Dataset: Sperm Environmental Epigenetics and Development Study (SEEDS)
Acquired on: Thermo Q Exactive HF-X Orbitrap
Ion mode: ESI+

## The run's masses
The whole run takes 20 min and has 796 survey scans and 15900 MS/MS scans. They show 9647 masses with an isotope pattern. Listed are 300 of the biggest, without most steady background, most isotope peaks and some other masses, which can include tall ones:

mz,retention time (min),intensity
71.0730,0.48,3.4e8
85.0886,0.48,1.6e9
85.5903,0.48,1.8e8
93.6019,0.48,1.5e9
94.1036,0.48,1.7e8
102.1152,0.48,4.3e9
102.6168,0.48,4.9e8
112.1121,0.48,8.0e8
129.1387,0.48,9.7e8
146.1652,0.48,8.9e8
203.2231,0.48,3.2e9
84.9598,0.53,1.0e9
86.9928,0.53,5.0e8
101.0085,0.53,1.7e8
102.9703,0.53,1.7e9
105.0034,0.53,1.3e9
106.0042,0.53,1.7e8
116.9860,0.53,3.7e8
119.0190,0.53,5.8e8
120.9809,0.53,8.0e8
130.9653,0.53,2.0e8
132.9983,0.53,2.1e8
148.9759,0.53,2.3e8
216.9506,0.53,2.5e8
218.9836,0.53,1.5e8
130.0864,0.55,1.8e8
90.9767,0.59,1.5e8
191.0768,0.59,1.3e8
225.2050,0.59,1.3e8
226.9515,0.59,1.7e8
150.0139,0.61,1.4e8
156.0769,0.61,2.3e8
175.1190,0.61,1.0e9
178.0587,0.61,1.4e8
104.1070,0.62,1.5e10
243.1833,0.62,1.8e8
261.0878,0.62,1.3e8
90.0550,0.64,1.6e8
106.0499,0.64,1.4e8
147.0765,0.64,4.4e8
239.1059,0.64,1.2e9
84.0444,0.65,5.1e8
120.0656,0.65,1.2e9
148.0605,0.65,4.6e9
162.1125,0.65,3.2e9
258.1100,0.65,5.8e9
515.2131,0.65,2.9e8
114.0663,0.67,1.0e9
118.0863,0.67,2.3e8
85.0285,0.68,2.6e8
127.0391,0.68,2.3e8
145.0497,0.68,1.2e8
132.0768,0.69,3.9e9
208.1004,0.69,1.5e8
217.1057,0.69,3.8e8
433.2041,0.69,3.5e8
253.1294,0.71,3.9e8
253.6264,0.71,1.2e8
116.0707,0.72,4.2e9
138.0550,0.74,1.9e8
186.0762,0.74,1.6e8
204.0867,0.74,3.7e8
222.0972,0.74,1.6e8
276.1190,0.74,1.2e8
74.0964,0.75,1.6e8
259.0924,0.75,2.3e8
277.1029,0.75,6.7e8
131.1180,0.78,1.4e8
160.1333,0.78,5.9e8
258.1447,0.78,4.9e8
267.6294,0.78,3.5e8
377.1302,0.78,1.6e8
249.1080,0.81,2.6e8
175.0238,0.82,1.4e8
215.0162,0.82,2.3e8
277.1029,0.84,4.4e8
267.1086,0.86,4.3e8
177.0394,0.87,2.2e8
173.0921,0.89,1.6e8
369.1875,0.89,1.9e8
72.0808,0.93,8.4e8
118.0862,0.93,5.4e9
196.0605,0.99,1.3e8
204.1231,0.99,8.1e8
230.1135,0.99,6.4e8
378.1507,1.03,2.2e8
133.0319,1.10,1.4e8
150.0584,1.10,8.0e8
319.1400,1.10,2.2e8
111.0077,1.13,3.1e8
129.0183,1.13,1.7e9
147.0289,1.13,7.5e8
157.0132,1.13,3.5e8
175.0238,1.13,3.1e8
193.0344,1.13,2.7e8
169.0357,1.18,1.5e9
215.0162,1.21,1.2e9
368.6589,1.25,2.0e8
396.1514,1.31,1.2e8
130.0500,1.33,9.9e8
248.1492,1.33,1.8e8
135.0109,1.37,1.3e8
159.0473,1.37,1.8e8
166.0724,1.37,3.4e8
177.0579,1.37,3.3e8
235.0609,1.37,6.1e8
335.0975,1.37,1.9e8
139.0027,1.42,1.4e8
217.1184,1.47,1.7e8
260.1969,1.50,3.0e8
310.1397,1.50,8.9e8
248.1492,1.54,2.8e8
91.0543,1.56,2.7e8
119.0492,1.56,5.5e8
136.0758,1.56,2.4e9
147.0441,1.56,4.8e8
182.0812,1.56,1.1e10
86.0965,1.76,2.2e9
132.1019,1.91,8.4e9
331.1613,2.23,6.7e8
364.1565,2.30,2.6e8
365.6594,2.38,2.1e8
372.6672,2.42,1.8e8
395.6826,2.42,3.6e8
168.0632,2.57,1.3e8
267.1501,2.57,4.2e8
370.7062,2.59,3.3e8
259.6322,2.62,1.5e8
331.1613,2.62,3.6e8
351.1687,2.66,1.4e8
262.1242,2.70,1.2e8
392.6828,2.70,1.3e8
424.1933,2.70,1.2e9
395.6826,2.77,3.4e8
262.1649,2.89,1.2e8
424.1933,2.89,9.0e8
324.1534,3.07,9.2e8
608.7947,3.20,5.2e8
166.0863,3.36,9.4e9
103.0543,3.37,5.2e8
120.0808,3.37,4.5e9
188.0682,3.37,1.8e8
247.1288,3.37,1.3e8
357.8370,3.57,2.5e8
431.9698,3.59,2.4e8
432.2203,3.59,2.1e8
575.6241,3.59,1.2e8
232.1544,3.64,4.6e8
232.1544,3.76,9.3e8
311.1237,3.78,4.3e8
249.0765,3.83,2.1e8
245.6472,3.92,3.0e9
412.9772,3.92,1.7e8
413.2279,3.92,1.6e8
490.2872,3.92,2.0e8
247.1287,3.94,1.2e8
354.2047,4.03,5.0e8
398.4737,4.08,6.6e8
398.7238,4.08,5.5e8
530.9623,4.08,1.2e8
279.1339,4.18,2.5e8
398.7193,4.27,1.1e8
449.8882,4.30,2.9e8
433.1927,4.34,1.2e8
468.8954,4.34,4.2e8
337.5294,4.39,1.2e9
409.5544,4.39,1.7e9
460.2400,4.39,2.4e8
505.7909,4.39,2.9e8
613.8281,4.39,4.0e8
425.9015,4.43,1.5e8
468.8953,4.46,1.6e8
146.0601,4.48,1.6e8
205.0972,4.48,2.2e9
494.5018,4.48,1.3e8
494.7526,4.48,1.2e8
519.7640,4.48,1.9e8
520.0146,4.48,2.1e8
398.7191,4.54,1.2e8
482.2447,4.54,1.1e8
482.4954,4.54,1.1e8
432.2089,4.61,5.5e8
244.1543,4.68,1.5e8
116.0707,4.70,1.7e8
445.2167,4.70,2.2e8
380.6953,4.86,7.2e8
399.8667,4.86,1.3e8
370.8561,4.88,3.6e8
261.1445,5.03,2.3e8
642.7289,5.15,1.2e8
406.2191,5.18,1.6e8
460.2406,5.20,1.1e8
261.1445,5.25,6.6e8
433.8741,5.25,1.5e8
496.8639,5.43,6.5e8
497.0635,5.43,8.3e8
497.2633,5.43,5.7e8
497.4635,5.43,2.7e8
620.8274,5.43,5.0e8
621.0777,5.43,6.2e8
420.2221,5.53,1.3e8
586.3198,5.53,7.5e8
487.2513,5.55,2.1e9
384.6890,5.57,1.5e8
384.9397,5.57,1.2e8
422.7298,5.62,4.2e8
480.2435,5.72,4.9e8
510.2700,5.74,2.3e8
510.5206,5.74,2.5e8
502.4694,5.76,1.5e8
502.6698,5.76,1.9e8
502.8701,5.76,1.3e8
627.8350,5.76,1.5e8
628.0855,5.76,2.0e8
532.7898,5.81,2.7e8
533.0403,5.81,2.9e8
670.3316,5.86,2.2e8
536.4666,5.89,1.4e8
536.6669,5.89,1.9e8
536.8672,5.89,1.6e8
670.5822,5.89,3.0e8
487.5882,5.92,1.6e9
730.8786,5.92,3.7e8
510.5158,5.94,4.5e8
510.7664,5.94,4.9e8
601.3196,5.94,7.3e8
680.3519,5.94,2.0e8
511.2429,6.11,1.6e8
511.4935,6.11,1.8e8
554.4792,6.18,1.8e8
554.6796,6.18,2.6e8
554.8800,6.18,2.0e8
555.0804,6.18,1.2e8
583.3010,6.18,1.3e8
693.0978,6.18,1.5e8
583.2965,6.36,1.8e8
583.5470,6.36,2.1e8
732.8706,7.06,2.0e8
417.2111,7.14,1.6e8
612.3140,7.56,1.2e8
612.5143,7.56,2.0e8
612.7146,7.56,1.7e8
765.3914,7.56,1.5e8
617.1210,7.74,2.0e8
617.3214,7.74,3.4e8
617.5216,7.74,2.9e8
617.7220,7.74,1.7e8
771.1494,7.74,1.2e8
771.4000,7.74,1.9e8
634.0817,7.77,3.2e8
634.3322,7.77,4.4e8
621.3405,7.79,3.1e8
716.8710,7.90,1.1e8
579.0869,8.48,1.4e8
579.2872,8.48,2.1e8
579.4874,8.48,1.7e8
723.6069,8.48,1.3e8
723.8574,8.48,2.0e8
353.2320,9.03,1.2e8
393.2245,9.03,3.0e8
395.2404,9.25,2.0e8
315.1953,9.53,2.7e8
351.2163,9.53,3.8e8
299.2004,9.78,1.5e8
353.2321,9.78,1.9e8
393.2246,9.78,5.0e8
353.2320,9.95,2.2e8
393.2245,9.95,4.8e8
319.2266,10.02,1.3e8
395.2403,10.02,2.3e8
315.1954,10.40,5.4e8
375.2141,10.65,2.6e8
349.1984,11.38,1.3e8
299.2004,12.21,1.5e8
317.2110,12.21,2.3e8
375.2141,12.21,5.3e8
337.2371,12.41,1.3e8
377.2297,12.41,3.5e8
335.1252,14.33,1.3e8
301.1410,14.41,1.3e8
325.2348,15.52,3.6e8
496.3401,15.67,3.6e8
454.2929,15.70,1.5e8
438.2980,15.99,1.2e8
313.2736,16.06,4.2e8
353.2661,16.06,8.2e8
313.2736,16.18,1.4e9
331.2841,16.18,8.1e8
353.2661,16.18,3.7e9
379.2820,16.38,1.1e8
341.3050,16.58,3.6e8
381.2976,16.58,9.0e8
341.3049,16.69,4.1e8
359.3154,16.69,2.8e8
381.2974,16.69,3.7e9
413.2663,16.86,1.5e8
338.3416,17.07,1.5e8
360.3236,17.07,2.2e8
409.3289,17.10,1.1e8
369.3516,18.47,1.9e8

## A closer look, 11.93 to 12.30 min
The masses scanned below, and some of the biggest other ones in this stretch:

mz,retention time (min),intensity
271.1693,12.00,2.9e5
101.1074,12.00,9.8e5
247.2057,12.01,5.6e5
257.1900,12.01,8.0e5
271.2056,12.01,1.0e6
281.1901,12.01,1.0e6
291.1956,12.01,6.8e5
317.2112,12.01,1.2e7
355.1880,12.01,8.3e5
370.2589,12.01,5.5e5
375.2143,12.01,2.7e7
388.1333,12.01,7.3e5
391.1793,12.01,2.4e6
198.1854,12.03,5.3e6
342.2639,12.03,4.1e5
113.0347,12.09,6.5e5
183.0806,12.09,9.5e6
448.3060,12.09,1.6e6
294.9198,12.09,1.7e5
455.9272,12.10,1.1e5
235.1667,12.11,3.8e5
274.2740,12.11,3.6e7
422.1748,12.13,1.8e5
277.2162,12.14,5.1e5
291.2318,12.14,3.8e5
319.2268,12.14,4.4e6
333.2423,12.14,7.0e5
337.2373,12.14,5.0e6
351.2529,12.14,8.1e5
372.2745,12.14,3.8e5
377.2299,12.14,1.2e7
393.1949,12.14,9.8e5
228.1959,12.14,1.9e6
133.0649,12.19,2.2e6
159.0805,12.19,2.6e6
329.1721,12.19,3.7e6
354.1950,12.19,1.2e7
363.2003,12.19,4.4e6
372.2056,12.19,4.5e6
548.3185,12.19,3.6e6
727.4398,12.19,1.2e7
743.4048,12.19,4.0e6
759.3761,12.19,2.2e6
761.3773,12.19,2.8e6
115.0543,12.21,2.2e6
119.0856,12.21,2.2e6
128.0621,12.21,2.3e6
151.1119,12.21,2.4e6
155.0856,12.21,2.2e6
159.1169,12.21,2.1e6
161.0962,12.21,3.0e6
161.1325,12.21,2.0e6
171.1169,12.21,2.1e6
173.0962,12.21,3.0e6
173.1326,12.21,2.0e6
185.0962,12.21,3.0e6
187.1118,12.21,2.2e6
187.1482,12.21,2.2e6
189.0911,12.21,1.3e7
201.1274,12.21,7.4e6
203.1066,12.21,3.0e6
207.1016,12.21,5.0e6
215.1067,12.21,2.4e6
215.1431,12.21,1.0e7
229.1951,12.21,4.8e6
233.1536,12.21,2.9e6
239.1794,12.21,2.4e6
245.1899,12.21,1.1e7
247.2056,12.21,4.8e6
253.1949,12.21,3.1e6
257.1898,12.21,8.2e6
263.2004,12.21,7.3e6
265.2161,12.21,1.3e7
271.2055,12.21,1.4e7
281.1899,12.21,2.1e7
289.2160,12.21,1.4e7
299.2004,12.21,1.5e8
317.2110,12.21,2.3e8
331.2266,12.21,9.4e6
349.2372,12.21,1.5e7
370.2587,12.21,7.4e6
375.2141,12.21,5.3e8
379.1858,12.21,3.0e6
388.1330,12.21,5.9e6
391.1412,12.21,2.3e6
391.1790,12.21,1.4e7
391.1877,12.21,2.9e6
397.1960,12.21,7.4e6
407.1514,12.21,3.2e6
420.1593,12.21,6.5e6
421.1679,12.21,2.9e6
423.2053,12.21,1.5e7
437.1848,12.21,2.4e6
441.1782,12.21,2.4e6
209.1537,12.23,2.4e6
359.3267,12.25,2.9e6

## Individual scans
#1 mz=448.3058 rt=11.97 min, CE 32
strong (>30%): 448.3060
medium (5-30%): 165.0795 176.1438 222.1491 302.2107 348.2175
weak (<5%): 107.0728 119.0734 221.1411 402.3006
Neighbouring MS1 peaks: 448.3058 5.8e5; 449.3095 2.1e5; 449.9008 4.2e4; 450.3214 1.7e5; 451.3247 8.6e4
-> Composition C26H42NO5+; not identified further.
Annotated peaks:
m/z 107.0728 C7H9N+•
m/z 119.0734 C8H9N+•
m/z 165.0795 C9H11NO2+•
m/z 176.1438 C12H18N+
m/z 222.1491 C13H20NO2+
m/z 302.2107 C19H28NO2+
m/z 348.2175 C20H30NO4+
m/z 402.3006 C25H40NO3+
m/z 448.3060 C26H42NO5+ (precursor)

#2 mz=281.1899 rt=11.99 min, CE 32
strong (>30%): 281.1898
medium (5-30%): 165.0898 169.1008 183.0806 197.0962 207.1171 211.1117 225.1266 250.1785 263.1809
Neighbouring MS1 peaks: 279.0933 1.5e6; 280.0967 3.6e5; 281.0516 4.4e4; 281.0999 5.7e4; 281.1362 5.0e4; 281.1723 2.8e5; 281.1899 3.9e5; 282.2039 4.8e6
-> Composition C20H25O+; not identified further.
Annotated peaks:
m/z 169.1008 C13H13+
m/z 183.0806 C13H11O+
m/z 197.0962 C14H13O+
m/z 207.1171 C16H15+
m/z 211.1117 C15H15O+
m/z 281.1898 C20H25O+ (precursor)

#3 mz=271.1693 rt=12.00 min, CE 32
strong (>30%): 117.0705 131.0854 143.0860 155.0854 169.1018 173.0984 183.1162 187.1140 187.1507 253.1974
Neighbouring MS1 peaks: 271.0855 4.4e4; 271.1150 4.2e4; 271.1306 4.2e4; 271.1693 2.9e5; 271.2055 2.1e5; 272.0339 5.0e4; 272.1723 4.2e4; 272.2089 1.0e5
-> Composition C18H23O2+; not identified further. This scan alone may not settle the call. The spectrum may be mixed.

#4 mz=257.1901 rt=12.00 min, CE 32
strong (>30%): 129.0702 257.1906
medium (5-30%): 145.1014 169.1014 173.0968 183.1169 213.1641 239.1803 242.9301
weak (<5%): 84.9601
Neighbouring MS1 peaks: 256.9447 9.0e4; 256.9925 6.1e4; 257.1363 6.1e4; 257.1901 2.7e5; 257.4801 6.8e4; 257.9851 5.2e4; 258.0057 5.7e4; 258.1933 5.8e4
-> Composition C18H25O+; not identified further.
Annotated peaks:
m/z 129.0702 C10H9+
m/z 145.1014 C11H13+
m/z 169.1014 C13H13+
m/z 173.0968 C12H13O+
m/z 183.1169 C14H15+
m/z 213.1641 C16H21+
m/z 239.1803 C18H23+
m/z 257.1906 C18H25O+ (precursor)

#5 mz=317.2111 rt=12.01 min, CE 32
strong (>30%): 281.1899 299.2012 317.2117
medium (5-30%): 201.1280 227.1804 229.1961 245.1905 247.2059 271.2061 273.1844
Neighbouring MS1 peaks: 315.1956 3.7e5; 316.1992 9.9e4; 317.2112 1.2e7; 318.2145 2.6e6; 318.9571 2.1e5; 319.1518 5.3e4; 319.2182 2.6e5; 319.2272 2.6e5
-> Composition C20H29O3+; not identified further.
Annotated peaks:
m/z 201.1280 C14H17O+
m/z 227.1804 C17H23+
m/z 229.1961 C17H25+
m/z 245.1905 C17H25O+
m/z 247.2059 C17H27O+
m/z 271.2061 C19H27O+
m/z 273.1844 C18H25O2+
m/z 281.1899 C20H25O+
m/z 299.2012 C20H27O2+
m/z 317.2117 C20H29O3+ (precursor)

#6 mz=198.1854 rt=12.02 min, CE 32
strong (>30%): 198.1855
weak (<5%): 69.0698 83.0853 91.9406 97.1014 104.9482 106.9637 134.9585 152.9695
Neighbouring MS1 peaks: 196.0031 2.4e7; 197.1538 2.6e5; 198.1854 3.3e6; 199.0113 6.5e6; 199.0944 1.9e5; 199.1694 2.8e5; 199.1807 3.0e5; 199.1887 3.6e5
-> Tentative composition C12H24NO+.

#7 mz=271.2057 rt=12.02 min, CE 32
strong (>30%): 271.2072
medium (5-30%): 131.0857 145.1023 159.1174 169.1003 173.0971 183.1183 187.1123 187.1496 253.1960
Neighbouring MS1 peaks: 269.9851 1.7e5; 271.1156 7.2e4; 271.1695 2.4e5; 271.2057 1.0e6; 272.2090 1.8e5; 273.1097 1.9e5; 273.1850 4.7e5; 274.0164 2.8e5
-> Composition C19H27O+; not identified further.
Annotated peaks:
m/z 131.0857 C10H11+
m/z 145.1023 C11H13+
m/z 159.1174 C12H15+
m/z 173.0971 C12H13O+
m/z 187.1123 C13H15O+
m/z 253.1960 C19H25+
m/z 271.2072 C19H27O+ (precursor)

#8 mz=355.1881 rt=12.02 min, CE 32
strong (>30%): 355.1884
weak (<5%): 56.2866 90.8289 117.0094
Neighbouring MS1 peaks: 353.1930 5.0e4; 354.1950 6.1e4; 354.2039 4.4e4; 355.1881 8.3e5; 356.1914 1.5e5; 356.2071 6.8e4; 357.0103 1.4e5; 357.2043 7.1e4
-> Tentative composition C20H28NaO4+. This scan alone may not settle the call.

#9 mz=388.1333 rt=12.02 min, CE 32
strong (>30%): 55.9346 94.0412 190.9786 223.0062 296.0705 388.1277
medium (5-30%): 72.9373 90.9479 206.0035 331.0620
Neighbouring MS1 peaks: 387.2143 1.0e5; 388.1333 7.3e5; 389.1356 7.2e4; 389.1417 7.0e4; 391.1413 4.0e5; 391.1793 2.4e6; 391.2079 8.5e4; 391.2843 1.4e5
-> Reads as iron adduct ion (FeC17H31NO3Cl+).

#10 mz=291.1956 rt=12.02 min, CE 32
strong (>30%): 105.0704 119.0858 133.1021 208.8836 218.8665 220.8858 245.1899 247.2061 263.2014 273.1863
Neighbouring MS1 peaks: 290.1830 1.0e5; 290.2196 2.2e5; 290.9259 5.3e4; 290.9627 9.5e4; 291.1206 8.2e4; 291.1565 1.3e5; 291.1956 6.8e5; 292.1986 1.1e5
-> Precursor loses H2O to 273.1863, CO to 263.2014, CO2 to 247.2061, CH2O2 to 245.1899. Low-mass fragments fit 119.0858 C9H11+, 105.0704 C8H9+.

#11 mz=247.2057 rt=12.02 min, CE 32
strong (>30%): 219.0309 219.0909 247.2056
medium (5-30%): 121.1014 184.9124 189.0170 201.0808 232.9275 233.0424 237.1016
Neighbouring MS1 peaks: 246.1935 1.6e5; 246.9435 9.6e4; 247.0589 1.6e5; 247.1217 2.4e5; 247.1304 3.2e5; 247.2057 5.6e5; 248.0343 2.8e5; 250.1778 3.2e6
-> Composition C17H27O+; not identified further. This scan alone may not settle the call. The spectrum may be mixed.

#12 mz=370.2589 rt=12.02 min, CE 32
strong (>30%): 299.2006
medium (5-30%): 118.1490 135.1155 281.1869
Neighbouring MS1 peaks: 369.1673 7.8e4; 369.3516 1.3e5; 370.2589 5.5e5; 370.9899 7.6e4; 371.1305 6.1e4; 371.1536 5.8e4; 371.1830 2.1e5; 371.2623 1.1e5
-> Composition C20H36NO5+; not identified further.
Annotated peaks:
m/z 299.2006 C20H27O2+

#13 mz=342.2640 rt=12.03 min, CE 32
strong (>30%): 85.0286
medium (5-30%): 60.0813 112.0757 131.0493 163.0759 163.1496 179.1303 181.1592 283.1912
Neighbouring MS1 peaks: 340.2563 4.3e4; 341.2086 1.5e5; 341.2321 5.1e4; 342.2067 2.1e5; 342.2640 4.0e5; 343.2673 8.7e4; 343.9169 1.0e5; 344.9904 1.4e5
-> Fragments are those of a acylcarnitine. Mass fits CAR 12:1, C19H35NO4, as [M+H]+. Double-bond position and branching are not determined.
Annotated peaks:
m/z 60.0813 C3H10N+
m/z 85.0286 C4H5O2+
m/z 112.0757 C6H10NO+
m/z 131.0493 C9H7O+
m/z 163.0759 C10H11O2+
m/z 179.1303 C11H17NO+•
m/z 181.1592 C12H21O+
m/z 283.1912 C16H27O4+

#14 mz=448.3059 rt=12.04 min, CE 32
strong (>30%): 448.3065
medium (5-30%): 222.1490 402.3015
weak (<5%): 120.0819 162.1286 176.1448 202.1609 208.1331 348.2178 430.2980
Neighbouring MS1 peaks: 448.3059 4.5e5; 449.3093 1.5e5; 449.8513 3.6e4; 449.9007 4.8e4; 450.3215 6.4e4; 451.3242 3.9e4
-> Composition C26H42NO5+; not identified further.
Annotated peaks:
m/z 162.1286 C11H16N+
m/z 208.1331 C12H18NO2+
m/z 222.1490 C13H20NO2+
m/z 348.2178 C20H30NO4+
m/z 402.3015 C25H40NO3+
m/z 448.3065 C26H42NO5+ (precursor)

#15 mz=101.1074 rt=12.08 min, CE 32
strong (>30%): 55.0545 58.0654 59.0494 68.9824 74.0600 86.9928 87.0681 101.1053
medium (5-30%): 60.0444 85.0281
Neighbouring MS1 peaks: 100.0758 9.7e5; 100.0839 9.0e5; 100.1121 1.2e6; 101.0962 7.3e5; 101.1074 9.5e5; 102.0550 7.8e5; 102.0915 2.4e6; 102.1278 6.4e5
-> Composition C5H13N2+; not identified further. Another ion of the same compound would help confirm this. Much of the strong signal is not assigned to this ion. The spectrum may be mixed.

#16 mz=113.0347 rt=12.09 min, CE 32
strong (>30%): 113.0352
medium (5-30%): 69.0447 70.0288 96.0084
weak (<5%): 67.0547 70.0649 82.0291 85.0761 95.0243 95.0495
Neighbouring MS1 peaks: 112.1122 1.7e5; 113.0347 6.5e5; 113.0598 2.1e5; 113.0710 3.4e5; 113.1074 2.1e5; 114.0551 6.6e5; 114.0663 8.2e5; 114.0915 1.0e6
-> Ion C4H5N2O2+, likely [M+H]+ of C4H4N2O2; structure open. Class: Diazines.
Annotated peaks:
m/z 69.0447 C3H5N2+
m/z 70.0288 C3H4NO+
m/z 95.0243 C4H3N2O+
m/z 96.0084 C4H2NO2+
m/z 113.0352 C4H5N2O2+ (precursor)
Candidates for C4H4N2O2 [M+H]+, with the chance of each:
Uracil, O=c1cc[nH]c(=O)[nH]1 (0.47)
none of these (0.53)

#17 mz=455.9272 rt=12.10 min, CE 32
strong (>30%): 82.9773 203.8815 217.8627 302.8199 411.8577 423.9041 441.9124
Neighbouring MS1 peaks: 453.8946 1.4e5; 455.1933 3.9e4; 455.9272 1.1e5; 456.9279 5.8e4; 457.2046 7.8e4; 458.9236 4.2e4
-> Reads as inorganic or metal-containing ion.

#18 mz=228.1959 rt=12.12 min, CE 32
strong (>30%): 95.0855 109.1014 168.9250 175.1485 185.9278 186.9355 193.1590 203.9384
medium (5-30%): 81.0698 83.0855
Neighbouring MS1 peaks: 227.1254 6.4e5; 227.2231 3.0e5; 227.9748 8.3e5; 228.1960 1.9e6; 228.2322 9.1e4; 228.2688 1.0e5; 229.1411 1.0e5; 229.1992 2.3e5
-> Composition C13H26NO2+; not identified further.
Annotated peaks:
m/z 81.0698 C6H9+
m/z 83.0855 C6H11+
m/z 95.0855 C7H11+
m/z 109.1014 C8H13+
m/z 175.1485 C13H19+
m/z 193.1590 C13H21O+

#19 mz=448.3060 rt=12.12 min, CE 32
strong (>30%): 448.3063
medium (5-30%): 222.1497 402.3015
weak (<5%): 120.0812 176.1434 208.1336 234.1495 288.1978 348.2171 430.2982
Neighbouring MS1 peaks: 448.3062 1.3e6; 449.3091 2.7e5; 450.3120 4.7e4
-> Composition C26H42NO5+; not identified further.
Annotated peaks:
m/z 120.0812 C8H10N+
m/z 176.1434 C12H18N+
m/z 208.1336 C12H18NO2+
m/z 222.1497 C13H20NO2+
m/z 234.1495 C14H20NO2+
m/z 348.2171 C20H30NO4+
m/z 402.3015 C25H40NO3+
m/z 448.3063 C26H42NO5+ (precursor)

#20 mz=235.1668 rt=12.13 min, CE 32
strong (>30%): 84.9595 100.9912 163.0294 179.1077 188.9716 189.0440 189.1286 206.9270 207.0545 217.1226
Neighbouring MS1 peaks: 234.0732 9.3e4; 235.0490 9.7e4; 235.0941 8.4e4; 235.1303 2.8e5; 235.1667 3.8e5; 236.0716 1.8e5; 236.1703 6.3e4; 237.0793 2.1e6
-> Not annotated. The spectrum may be mixed.

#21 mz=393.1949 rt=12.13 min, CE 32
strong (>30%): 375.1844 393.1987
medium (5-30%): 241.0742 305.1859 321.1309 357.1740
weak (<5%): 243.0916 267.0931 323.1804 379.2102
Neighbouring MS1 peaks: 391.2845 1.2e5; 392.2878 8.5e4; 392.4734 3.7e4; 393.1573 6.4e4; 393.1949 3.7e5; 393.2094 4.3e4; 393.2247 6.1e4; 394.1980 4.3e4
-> Precursor loses H2O to 375.1844, 2 H2O to 357.1740.

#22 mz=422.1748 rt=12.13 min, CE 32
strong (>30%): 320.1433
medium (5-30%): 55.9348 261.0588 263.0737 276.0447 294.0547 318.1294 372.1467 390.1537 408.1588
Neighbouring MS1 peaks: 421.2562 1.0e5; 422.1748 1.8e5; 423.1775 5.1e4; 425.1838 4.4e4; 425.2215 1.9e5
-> Reads as iron adduct ion (FeC16H35N4O3Cl+).

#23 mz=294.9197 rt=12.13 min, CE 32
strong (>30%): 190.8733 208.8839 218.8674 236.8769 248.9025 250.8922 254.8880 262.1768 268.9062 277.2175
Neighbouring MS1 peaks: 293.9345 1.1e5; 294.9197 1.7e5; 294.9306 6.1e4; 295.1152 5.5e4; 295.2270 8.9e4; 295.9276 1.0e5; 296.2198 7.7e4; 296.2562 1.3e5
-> Reads as inorganic or metal-containing ion. The spectrum may be mixed.

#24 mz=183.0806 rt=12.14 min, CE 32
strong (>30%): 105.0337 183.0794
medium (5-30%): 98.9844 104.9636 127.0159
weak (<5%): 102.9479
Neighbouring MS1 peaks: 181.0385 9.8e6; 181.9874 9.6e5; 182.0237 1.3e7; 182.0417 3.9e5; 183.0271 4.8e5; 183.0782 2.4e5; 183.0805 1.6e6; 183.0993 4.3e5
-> [M+H]+ of C13H10O; best candidate, uncertain: Benzophenone, O=C(c1ccccc1)c1ccccc1. The spectrum may be mixed.
Annotated peaks:
m/z 105.0337 C7H5O+
m/z 183.0794 C13H11O+ (precursor)
Candidates for C13H10O [M+H]+, with the chance of each:
Benzophenone, O=C(c1ccccc1)c1ccccc1 (0.54)
1-phenylhepta-2,4-diyn-1-one, CCC#CC#CC(=O)c1ccccc1 (0.08)
none of these (0.38)

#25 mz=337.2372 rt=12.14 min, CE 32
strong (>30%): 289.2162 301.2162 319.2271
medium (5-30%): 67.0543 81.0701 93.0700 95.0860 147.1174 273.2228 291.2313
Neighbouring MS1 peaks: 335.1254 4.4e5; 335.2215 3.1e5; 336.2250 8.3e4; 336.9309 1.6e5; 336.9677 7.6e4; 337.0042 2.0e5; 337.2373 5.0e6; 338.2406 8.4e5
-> Composition C20H33O4+; not identified further.
Annotated peaks:
m/z 67.0543 C5H7+
m/z 81.0701 C6H9+
m/z 93.0700 C7H9+
m/z 95.0860 C7H11+
m/z 147.1174 C11H15+
m/z 289.2162 C19H29O2+
m/z 291.2313 C19H31O2+
m/z 301.2162 C20H29O2+
m/z 319.2271 C20H31O3+
Candidates for C20H34O5 [M+H-H2O]+, with the chance of each:
alprostadil, CCCCCC(O)C=CC1C(O)CC(=O)C1CCCCCCC(=O)O (0.13)
CCCCCC(O)C=CC1CC(O)C(=O)C1CCCCCCC(=O)O (0.06)
none of these (0.81)

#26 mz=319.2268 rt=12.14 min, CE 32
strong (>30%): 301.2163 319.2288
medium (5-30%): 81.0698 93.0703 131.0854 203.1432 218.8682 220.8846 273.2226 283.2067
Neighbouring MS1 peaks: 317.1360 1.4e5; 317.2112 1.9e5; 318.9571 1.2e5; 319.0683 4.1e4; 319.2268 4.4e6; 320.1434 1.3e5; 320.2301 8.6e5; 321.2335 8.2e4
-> Composition C20H31O3+; not identified further.
Annotated peaks:
m/z 81.0698 C6H9+
m/z 93.0703 C7H9+
m/z 131.0854 C10H11+
m/z 203.1432 C14H19O+
m/z 273.2226 C19H29O+
m/z 283.2067 C20H27O+
m/z 301.2163 C20H29O2+
m/z 319.2288 C20H31O3+ (precursor)

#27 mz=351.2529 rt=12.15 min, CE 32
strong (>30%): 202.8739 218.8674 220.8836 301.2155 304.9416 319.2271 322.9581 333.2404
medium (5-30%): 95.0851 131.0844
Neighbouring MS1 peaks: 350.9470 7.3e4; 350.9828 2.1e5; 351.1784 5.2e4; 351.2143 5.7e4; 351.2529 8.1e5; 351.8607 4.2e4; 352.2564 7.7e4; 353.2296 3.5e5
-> Composition C21H35O4+; not identified further.

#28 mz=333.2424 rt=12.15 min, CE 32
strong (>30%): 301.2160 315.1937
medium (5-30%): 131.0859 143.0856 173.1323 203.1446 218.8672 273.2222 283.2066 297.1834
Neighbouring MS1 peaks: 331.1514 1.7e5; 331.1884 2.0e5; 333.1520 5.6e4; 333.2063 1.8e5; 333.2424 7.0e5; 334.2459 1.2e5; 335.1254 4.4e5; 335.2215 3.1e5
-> Precursor loses CH4O to 301.2160, C2H4O2 to 273.2222. Low-mass fragments fit 173.1323 C13H17+, 143.0856 C11H11+, 131.0859 C10H11+.

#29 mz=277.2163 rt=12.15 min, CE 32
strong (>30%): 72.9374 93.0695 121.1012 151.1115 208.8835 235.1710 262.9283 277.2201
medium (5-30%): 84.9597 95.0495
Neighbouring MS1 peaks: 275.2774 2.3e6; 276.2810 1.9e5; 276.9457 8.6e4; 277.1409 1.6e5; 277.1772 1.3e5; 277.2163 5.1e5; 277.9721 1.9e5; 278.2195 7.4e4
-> Low-mass fragments fit 151.1115 C10H15O+, 121.1012 C9H13+, 95.0495 C6H7O+, 93.0695 C7H9+. The spectrum may be mixed.

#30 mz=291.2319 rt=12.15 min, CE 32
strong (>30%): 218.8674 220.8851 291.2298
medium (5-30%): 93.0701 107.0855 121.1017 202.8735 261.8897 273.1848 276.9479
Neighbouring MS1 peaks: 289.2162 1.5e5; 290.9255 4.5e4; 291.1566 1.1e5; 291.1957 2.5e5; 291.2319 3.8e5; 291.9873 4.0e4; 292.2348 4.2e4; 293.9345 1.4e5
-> Low-mass fragments fit 121.1017 C9H13+, 107.0855 C8H11+, 93.0701 C7H9+. The spectrum may be mixed.

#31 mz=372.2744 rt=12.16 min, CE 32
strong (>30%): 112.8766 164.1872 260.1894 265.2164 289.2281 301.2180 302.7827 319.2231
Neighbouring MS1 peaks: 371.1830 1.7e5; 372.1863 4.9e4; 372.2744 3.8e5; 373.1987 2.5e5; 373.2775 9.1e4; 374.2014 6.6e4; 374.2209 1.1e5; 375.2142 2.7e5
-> Tentative composition C20H38NO5+.

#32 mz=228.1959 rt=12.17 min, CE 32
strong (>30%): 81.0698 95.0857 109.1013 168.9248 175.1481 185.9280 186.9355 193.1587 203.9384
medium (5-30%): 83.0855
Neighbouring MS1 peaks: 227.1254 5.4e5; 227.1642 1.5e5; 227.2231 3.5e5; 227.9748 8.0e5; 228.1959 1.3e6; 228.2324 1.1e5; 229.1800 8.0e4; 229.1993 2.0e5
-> Composition C13H26NO2+; not identified further.
Annotated peaks:
m/z 81.0698 C6H9+
m/z 83.0855 C6H11+
m/z 95.0857 C7H11+
m/z 109.1013 C8H13+
m/z 175.1481 C13H19+
m/z 193.1587 C13H21O+

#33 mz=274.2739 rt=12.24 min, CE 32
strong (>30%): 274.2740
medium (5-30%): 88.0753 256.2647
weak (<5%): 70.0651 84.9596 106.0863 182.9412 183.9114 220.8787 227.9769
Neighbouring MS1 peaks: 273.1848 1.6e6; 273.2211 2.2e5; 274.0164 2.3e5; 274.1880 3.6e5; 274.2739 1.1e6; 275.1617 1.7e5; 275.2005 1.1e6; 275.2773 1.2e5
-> Tentatively Lauryldiethanolamine, CCCCCCCCCCCCN(CCO)CCO or a related isomer (C16H35NO2, [M+H]+).

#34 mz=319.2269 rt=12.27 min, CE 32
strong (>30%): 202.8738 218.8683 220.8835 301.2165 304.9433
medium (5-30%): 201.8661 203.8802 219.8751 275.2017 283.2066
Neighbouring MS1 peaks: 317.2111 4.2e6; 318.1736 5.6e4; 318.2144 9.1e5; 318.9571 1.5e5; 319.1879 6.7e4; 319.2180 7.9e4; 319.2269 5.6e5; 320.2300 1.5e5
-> Precursor loses H2O to 301.2165, 2 H2O to 283.2066.

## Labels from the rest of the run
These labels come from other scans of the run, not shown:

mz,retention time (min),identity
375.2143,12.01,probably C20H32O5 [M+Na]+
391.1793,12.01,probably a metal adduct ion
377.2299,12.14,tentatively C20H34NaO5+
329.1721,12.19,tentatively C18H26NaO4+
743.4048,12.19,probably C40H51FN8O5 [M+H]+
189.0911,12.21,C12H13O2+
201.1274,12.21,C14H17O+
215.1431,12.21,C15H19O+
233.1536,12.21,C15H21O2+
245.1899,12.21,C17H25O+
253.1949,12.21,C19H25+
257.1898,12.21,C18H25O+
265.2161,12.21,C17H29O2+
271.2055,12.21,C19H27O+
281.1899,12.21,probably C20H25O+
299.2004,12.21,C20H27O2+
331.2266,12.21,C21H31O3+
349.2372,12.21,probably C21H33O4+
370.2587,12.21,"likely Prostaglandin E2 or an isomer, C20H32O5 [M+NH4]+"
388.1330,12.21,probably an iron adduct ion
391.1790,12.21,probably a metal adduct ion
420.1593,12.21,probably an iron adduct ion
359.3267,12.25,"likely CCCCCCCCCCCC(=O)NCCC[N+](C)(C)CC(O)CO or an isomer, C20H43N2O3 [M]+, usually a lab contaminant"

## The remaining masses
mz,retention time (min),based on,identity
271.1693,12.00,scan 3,probably C18H23O2+ (the spectrum may be mixed)
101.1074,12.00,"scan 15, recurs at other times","probably C5H13N2+ (the spectrum may be mixed) (perhaps background, or a peak's tail)"
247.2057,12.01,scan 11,probably C17H27O+ (the spectrum may be mixed)
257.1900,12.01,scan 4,C18H25O+
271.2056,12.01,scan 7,C19H27O+
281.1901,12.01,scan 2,C20H25O+
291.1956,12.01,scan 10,unlabelled
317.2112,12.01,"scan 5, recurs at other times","C20H29O3+ (perhaps background, or a peak's tail)"
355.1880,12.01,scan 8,tentatively C20H28NaO4+
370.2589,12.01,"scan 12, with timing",probably [M+NH4]+ of the molecule that gives 375.2143 (C20H32O5)
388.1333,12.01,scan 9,probably an iron adduct ion
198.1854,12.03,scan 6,tentatively C12H24NO+
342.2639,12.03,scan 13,"CAR 12:1, C19H35NO4 [M+H]+"
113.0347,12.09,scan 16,probably C4H4N2O2 [M+H]+
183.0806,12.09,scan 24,"tentatively Benzophenone, C13H10O [M+H]+ (the spectrum may be mixed), usually a lab contaminant"
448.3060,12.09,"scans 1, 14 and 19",C26H42NO5+
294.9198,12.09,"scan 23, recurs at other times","probably an inorganic or metal-containing ion (perhaps background, or a peak's tail)"
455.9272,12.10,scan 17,probably an inorganic or metal-containing ion
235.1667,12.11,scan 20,unlabelled
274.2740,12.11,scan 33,"tentatively Lauryldiethanolamine or an isomer, C16H35NO2 [M+H]+, usually a lab contaminant"
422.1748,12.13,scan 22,probably an iron adduct ion
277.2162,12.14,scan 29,unlabelled
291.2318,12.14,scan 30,unlabelled
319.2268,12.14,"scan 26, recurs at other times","C20H31O3+ (perhaps background, or a peak's tail)"
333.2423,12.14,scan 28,unlabelled
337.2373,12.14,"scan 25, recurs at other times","C20H33O4+ (perhaps background, or a peak's tail)"
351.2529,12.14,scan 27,probably C21H35O4+
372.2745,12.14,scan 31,tentatively C20H38NO5+
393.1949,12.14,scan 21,unlabelled
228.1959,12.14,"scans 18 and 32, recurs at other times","C13H26NO2+ (perhaps background, or a peak's tail)"
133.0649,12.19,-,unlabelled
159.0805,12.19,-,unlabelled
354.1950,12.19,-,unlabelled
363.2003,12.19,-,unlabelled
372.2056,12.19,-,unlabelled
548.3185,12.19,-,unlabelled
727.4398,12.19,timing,probably [2M+Na]+ of the molecule that gives 370.2587 (likely Prostaglandin E2 or an isomer)
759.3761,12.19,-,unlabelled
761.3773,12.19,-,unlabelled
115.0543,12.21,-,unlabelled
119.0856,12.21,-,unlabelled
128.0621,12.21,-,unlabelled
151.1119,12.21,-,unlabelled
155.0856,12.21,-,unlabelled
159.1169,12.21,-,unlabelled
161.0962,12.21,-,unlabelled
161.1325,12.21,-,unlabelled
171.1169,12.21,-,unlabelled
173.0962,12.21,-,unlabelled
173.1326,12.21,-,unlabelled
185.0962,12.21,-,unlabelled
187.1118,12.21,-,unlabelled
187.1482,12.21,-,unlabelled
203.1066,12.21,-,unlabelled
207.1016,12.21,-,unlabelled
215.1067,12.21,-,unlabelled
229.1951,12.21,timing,probably [M+H-2H2O]+ of the molecule that gives 265.2161 (C17H28O2)
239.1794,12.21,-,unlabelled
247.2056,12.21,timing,probably [M+H-H2O]+ of the molecule that gives 265.2161 (C17H28O2)
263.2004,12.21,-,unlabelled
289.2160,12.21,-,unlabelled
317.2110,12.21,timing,probably [M+H-2H2O]+ of the molecule that gives 370.2587 (likely Prostaglandin E2 or an isomer)
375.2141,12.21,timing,probably [M+Na]+ of the molecule that gives 370.2587 (likely Prostaglandin E2 or an isomer)
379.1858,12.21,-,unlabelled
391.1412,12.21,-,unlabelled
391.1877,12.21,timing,probably [M+K]+ of the molecule that gives 370.2587 (likely Prostaglandin E2 or an isomer)
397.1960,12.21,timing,probably [M+2Na-H]+ of the molecule that gives 370.2587 (likely Prostaglandin E2 or an isomer)
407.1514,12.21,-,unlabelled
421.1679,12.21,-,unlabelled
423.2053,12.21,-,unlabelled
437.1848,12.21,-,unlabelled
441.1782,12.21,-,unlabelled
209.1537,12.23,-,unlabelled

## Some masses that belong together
- At 12.01 min, 2 masses probably come from one molecule, C20H32O5: 375.2143 [M+Na]+ and 370.2589 [M+NH4]+.
- At 12.21 min, 6 masses probably come from one molecule, likely Prostaglandin E2 or an isomer (C20H32O5): 370.2587 [M+NH4]+, 375.2141 [M+Na]+, 391.1877 [M+K]+, 317.2110 [M+H-2H2O]+, 397.1960 [M+2Na-H]+ and 727.4398 [2M+Na]+.
- At 12.21 min, 3 masses probably come from one molecule, C17H28O2: 265.2161 [M+H]+, 247.2056 [M+H-H2O]+ and 229.1951 [M+H-2H2O]+.